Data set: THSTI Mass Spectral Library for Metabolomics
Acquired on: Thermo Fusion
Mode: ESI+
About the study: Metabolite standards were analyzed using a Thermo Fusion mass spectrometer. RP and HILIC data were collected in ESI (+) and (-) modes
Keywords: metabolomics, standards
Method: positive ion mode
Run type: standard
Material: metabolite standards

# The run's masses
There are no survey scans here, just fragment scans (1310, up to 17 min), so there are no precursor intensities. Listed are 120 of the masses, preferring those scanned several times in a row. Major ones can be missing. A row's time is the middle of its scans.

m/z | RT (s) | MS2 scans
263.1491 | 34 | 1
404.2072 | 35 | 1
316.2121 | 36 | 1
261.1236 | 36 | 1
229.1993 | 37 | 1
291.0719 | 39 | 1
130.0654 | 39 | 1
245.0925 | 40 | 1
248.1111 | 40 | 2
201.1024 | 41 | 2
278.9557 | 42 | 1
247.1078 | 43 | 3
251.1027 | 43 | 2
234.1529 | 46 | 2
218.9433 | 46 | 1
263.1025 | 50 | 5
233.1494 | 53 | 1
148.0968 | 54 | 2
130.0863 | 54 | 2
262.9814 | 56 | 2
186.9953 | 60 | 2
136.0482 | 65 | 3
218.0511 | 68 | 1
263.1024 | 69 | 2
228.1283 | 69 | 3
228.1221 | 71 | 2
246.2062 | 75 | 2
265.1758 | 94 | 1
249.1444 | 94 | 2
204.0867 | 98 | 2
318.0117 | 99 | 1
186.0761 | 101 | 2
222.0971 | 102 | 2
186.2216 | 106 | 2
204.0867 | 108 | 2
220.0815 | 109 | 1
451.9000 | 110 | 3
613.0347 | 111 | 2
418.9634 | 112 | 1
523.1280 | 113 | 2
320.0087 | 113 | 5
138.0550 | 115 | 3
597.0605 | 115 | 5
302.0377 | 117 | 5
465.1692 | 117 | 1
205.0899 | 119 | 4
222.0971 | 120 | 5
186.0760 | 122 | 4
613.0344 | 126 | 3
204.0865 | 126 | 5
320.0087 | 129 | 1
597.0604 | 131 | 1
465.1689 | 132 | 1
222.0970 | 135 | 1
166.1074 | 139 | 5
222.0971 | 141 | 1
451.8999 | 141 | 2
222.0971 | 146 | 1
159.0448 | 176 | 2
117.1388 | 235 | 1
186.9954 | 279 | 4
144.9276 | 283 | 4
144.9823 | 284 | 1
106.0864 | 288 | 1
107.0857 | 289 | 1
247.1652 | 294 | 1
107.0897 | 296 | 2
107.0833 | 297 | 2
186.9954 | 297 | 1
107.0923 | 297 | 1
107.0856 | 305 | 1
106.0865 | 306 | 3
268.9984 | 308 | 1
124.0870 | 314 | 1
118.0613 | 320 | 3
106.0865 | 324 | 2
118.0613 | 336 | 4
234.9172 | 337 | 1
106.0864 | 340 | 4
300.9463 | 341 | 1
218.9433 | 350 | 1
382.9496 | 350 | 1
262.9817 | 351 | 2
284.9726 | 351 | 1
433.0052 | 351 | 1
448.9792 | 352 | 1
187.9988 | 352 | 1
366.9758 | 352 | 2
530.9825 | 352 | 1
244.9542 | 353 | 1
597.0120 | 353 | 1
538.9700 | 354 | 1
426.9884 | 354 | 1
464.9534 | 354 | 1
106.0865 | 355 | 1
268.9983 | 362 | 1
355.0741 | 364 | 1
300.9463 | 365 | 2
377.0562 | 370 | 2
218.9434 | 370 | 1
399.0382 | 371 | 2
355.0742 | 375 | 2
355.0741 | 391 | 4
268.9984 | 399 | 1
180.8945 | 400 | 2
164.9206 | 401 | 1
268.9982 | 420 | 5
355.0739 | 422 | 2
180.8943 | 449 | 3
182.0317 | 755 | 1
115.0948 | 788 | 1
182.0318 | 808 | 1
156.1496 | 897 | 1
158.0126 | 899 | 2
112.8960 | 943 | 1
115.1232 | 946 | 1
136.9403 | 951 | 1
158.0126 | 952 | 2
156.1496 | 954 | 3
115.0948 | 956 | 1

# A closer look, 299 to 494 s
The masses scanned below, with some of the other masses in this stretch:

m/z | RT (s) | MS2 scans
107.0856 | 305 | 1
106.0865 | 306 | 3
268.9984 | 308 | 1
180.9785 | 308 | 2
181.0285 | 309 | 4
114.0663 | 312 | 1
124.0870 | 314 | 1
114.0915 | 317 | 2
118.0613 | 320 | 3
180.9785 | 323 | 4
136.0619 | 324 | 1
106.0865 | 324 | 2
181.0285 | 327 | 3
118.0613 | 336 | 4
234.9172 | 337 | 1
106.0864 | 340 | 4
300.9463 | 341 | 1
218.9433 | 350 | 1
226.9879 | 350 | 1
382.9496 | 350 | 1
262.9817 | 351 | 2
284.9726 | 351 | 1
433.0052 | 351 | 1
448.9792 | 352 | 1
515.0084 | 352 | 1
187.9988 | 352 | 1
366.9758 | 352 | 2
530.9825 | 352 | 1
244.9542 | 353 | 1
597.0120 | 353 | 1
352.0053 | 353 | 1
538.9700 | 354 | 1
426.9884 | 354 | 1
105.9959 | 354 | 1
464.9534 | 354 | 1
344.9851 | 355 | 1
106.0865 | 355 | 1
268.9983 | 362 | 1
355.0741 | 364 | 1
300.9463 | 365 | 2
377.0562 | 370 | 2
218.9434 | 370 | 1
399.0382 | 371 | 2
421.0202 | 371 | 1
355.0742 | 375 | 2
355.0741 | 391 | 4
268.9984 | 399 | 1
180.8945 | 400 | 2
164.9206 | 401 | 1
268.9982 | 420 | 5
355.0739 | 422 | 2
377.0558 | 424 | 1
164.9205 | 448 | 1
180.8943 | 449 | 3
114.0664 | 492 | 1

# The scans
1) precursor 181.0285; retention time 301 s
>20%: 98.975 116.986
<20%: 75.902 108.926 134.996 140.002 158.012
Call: Probably not a sample metabolite as such: calcium adduct ion, CaC6H9N2O2+. (p = 0.89)

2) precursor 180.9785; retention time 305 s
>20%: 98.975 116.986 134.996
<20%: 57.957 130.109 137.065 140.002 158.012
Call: Likely inorganic or metal-containing ion. (p = 0.80)

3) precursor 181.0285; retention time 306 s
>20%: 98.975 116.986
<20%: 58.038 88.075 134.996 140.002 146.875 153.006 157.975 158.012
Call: Probably not a sample metabolite as such: calcium adduct ion, CaC6H9N2O2+. (p = 0.89)

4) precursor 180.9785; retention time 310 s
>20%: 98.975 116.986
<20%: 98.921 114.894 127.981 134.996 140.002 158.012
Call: Likely inorganic or metal-containing ion. (p = 0.80)

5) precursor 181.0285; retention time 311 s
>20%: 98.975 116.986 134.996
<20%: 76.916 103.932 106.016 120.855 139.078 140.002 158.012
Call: Probably not a sample metabolite as such: calcium adduct ion, CaC6H9N2O2+. (p = 0.89)

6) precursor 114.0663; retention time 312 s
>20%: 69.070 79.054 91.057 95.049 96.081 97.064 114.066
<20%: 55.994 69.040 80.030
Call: Best ion formula, uncertain: C4H8N3O+.

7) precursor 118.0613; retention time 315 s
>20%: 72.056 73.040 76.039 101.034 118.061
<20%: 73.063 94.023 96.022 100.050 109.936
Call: Ion C3H8N3O2+, likely [M+H]+ of C3H7N3O2; structure open. (p = 0.98). Likely class: Carboxylic acids and derivatives.
Assigned peaks:
73.040 = C2H5N2O+ (loss of CH3NO)
76.039 = C2H6NO2+ (loss of CH2N2)
101.034 = C3H5N2O2+ (loss of NH3)
118.061 = precursor

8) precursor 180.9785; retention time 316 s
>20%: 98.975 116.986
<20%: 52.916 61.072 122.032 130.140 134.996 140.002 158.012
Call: Likely inorganic or metal-containing ion. (p = 0.80)

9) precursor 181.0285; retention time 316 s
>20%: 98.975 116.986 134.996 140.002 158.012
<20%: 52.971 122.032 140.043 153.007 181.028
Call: Probably not a sample metabolite as such: calcium adduct ion, CaC6H9N2O2+. (p = 0.89)

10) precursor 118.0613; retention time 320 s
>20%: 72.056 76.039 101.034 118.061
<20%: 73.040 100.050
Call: Ion C3H8N3O2+, likely [M+H]+ of C3H7N3O2; structure open. (p = 0.97). Likely class: Carboxylic acids and derivatives.
Assigned peaks:
76.039 = C2H6NO2+ (loss of CH2N2)
101.034 = C3H5N2O2+ (loss of NH3)
118.061 = precursor

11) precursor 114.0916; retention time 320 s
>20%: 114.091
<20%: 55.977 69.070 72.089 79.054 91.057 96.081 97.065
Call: Ion formula C6H12NO+; adduct and structure open. (p = 1.00).
Assigned peaks:
69.070 = C5H9+ (loss of CH3NO)
79.054 = C6H7+ (loss of H2O + NH3)
96.081 = C6H10N+ (loss of H2O)
97.065 = C6H9O+ (loss of NH3)
114.091 = precursor

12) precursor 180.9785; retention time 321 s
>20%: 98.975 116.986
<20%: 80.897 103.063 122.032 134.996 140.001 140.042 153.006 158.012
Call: Likely inorganic or metal-containing ion. (p = 0.80)

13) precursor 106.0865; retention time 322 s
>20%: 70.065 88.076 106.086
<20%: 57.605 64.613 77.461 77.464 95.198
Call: [M+H]+ of C4H11NO2, probably Diethanolamine, OCCNCCO. (p = 0.76). Likely class: Organonitrogen compounds.
Assigned peaks:
70.065 = C4H8N+ (loss of 2 H2O)
88.076 = C4H10NO+ (loss of H2O)
106.086 = precursor
Candidates for C4H11NO2 [M+H]+, with the chance of each:
Diethanolamine, OCCNCCO: 0.76
none of these: 0.24

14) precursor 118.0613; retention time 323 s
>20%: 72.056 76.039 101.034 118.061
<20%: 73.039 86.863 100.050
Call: Ion C3H8N3O2+, likely [M+H]+ of C3H7N3O2; structure open. (p = 0.98). Likely class: Carboxylic acids and derivatives.
Assigned peaks:
76.039 = C2H6NO2+ (loss of CH2N2)
101.034 = C3H5N2O2+ (loss of NH3)
118.061 = precursor

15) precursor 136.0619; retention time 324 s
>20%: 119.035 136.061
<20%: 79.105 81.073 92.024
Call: Ion formula C5H6N5+; adduct and structure open. (p = 1.00). Likely class: Imidazopyrimidines.
Assigned peaks:
92.024 = C4H2N3+ (loss of CH4N2)
119.035 = C5H3N4+ (loss of NH3)
136.061 = precursor

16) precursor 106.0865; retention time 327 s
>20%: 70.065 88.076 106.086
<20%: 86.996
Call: Ion C4H12NO2+, likely [M+H]+ of C4H11NO2; structure open. (p = 0.87).
Assigned peaks:
70.065 = C4H8N+ (loss of 2 H2O)
88.076 = C4H10NO+ (loss of H2O)
106.086 = precursor
Candidates for C4H11NO2 [M+H]+, with the chance of each:
Diethanolamine, OCCNCCO: 0.37
1-(methylamino)propane-2,2-diol, CNCC(C)(O)O: 0.10
(2-hydroxy-2-methylpropyl)-oxidoazanium, CC(C)(O)C[NH2+][O-]: 0.05
none of these: 0.48

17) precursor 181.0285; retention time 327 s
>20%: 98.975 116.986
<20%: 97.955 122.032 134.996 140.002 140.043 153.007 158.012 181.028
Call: Probably not a sample metabolite as such: calcium adduct ion, CaC6H9N2O2+. (p = 0.89)

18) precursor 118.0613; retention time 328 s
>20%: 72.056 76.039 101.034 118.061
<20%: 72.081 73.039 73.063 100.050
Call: Ion C3H8N3O2+, likely [M+H]+ of C3H7N3O2; structure open. (p = 1.00).
Assigned peaks:
76.039 = C2H6NO2+ (loss of CH2N2)
101.034 = C3H5N2O2+ (loss of NH3)
118.061 = precursor
Candidates for C3H7N3O2 [M+H]+, with the chance of each:
Glycocyamine, NC(N)=NCC(=O)O: 0.15
none of these: 0.85

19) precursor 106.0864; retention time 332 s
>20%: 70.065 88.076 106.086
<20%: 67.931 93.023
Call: Ion C4H12NO2+, likely [M+H]+ of C4H11NO2; structure open. (p = 0.98).
Assigned peaks:
70.065 = C4H8N+ (loss of 2 H2O)
88.076 = C4H10NO+ (loss of H2O)
106.086 = precursor
Candidates for C4H11NO2 [M+H]+, with the chance of each:
Diethanolamine, OCCNCCO: 0.41
1-aminobutane-1,3-diol, CC(O)CC(N)O: 0.07
1-(2-hydroxyethylamino)ethanol, CC(O)NCCO: 0.05
none of these: 0.47

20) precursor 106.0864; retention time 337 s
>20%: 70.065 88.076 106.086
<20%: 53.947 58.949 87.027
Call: Ion formula C4H12NO2+; adduct and structure open. (p = 0.99).
Assigned peaks:
70.065 = C4H8N+ (loss of 2 H2O)
88.076 = C4H10NO+ (loss of H2O)
106.086 = precursor
Candidates for C4H11NO2 [M+H]+, with the chance of each:
Diethanolamine, OCCNCCO: 0.14
1-[hydroxy(methyl)amino]propan-2-ol, CC(O)CN(C)O: 0.07
4-aminobutane-2,2-diol, CC(O)(O)CCN: 0.05
1-(methylamino)propane-2,2-diol, CNCC(C)(O)O: 0.04
1-aminobutane-1,3-diol, CC(O)CC(N)O: 0.04
none of these: 0.66

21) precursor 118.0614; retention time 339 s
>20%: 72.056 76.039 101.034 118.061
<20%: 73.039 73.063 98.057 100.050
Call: Ion formula C3H8N3O2+; adduct and structure open. (p = 1.00).
Assigned peaks:
76.039 = C2H6NO2+ (loss of CH2N2)
100.050 = C3H6N3O+ (loss of H2O)
101.034 = C3H5N2O2+ (loss of NH3)
118.061 = precursor

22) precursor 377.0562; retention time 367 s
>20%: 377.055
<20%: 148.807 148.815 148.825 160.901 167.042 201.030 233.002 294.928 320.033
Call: Ion formula C10H18N4NaO6S2+; adduct and structure open. Another ion of the same compound would help confirm this.

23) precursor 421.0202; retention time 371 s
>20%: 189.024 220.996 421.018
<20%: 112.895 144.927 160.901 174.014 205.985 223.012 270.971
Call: Candidate ion formulas, none certain: C19H9ClF3N2O4+, score 0.89. The first would be C19H8ClF3N2O4 as [M+H]+. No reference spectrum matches.

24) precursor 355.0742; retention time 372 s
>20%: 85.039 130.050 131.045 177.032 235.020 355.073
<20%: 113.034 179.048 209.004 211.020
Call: Likely Cys-Gly disulfide, NC(CSSCC(N)C(=O)NCC(=O)O)C(=O)NCC(=O)O or a close isomer (C10H18N4O6S2, [M+H]+). (p = 0.74). Likely class: Carboxylic acids and derivatives.
Assigned peaks:
85.039 = C3H5N2O+
113.034 = C4H5N2O2+
130.050 = C5H8NO3+
131.045 = C4H7N2O3+
177.032 = C5H9N2O3S+
179.048 = C5H11N2O3S+
209.004 = C5H9N2O3S2+
211.020 = C5H11N2O3S2+
235.020 = C7H11N2O3S2+
355.073 = precursor

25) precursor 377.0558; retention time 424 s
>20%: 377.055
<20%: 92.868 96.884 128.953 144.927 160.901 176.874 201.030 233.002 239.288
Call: Ion formula C10H18N4NaO6S2+; adduct and structure open. Another ion of the same compound would help confirm this.

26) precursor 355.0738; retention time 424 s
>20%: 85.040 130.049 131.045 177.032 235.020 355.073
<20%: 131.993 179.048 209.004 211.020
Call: Likely Cys-Gly disulfide, NC(CSSCC(N)C(=O)NCC(=O)O)C(=O)NCC(=O)O or a close isomer (C10H18N4O6S2, [M+H]+). (p = 0.74). Likely class: Carboxylic acids and derivatives.
Assigned peaks:
85.040 = C3H5N2O+
130.049 = C5H8NO3+
131.045 = C4H7N2O3+
177.032 = C5H9N2O3S+
179.048 = C5H11N2O3S+
209.004 = C5H9N2O3S2+
211.020 = C5H11N2O3S2+
235.020 = C7H11N2O3S2+
355.073 = precursor

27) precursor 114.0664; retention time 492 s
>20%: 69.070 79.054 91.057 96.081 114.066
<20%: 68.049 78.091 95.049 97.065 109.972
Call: Best ion formula, uncertain: C4H8N3O+.

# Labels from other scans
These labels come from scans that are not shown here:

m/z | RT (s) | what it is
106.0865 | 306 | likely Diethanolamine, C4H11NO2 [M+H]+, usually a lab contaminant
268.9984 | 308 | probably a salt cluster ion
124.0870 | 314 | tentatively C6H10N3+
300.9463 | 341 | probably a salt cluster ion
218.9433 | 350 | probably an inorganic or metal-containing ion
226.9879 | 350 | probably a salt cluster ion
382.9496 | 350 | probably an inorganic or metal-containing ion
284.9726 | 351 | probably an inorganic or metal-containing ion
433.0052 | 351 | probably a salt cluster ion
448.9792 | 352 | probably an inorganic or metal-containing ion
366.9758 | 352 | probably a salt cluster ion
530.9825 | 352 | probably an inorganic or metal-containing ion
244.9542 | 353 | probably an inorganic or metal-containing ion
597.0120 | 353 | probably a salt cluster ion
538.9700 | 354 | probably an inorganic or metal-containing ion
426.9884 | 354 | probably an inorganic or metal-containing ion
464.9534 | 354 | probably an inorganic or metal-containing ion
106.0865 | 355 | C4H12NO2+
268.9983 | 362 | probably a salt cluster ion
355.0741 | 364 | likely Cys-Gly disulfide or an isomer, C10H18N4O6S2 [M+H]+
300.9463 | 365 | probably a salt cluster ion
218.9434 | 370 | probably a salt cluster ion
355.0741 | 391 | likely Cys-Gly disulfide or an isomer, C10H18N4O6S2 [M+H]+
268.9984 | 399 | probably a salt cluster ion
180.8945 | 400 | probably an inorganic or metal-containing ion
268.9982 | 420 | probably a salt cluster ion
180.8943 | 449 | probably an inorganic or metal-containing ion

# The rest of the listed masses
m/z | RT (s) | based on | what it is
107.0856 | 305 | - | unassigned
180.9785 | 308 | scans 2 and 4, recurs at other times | probably an inorganic or metal-containing ion (perhaps background, or a peak's tail)
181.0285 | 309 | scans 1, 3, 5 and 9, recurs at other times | probably a calcium adduct ion (perhaps background, or a peak's tail)
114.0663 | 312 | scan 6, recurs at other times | tentatively C4H8N3O+ (perhaps background, or a peak's tail)
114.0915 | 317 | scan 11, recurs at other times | C6H12NO+ (perhaps background, or a peak's tail)
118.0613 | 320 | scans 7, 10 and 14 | probably C3H7N3O2 [M+H]+
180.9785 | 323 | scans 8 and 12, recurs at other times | probably an inorganic or metal-containing ion (perhaps background, or a peak's tail)
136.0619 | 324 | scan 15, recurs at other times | C5H6N5+ (perhaps background, or a peak's tail)
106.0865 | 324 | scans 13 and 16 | likely Diethanolamine, C4H11NO2 [M+H]+, usually a lab contaminant
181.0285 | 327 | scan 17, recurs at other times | probably a calcium adduct ion (perhaps background, or a peak's tail)
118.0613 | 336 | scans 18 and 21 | probably C3H7N3O2 [M+H]+
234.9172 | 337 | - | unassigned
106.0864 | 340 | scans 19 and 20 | probably C4H11NO2 [M+H]+
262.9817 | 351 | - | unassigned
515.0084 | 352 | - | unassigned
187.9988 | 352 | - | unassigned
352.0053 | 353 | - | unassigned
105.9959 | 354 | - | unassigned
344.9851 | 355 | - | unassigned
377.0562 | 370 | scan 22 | probably C10H18N4NaO6S2+
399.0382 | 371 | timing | probably [M+2Na-H]+ of the molecule that gives 355.0742 (likely Cys-Gly disulfide or an isomer)
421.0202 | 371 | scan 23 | unassigned
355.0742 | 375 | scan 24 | likely Cys-Gly disulfide or an isomer, C10H18N4O6S2 [M+H]+
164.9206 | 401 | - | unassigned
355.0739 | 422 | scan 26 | likely Cys-Gly disulfide or an isomer, C10H18N4O6S2 [M+H]+
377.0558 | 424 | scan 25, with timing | probably [M+Na]+ of the molecule that gives 355.0739 (likely Cys-Gly disulfide or an isomer)
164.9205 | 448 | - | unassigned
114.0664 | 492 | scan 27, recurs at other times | tentatively C4H8N3O+ (perhaps background, or a peak's tail)

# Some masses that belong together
- At 375 s, 2 masses probably come from one molecule, likely Cys-Gly disulfide or an isomer (C10H18N4O6S2): 355.0742 [M+H]+ and 399.0382 [M+2Na-H]+.
- At 422 s, 2 masses probably come from one molecule, likely Cys-Gly disulfide or an isomer (C10H18N4O6S2): 355.0739 [M+H]+ and 377.0558 [M+Na]+.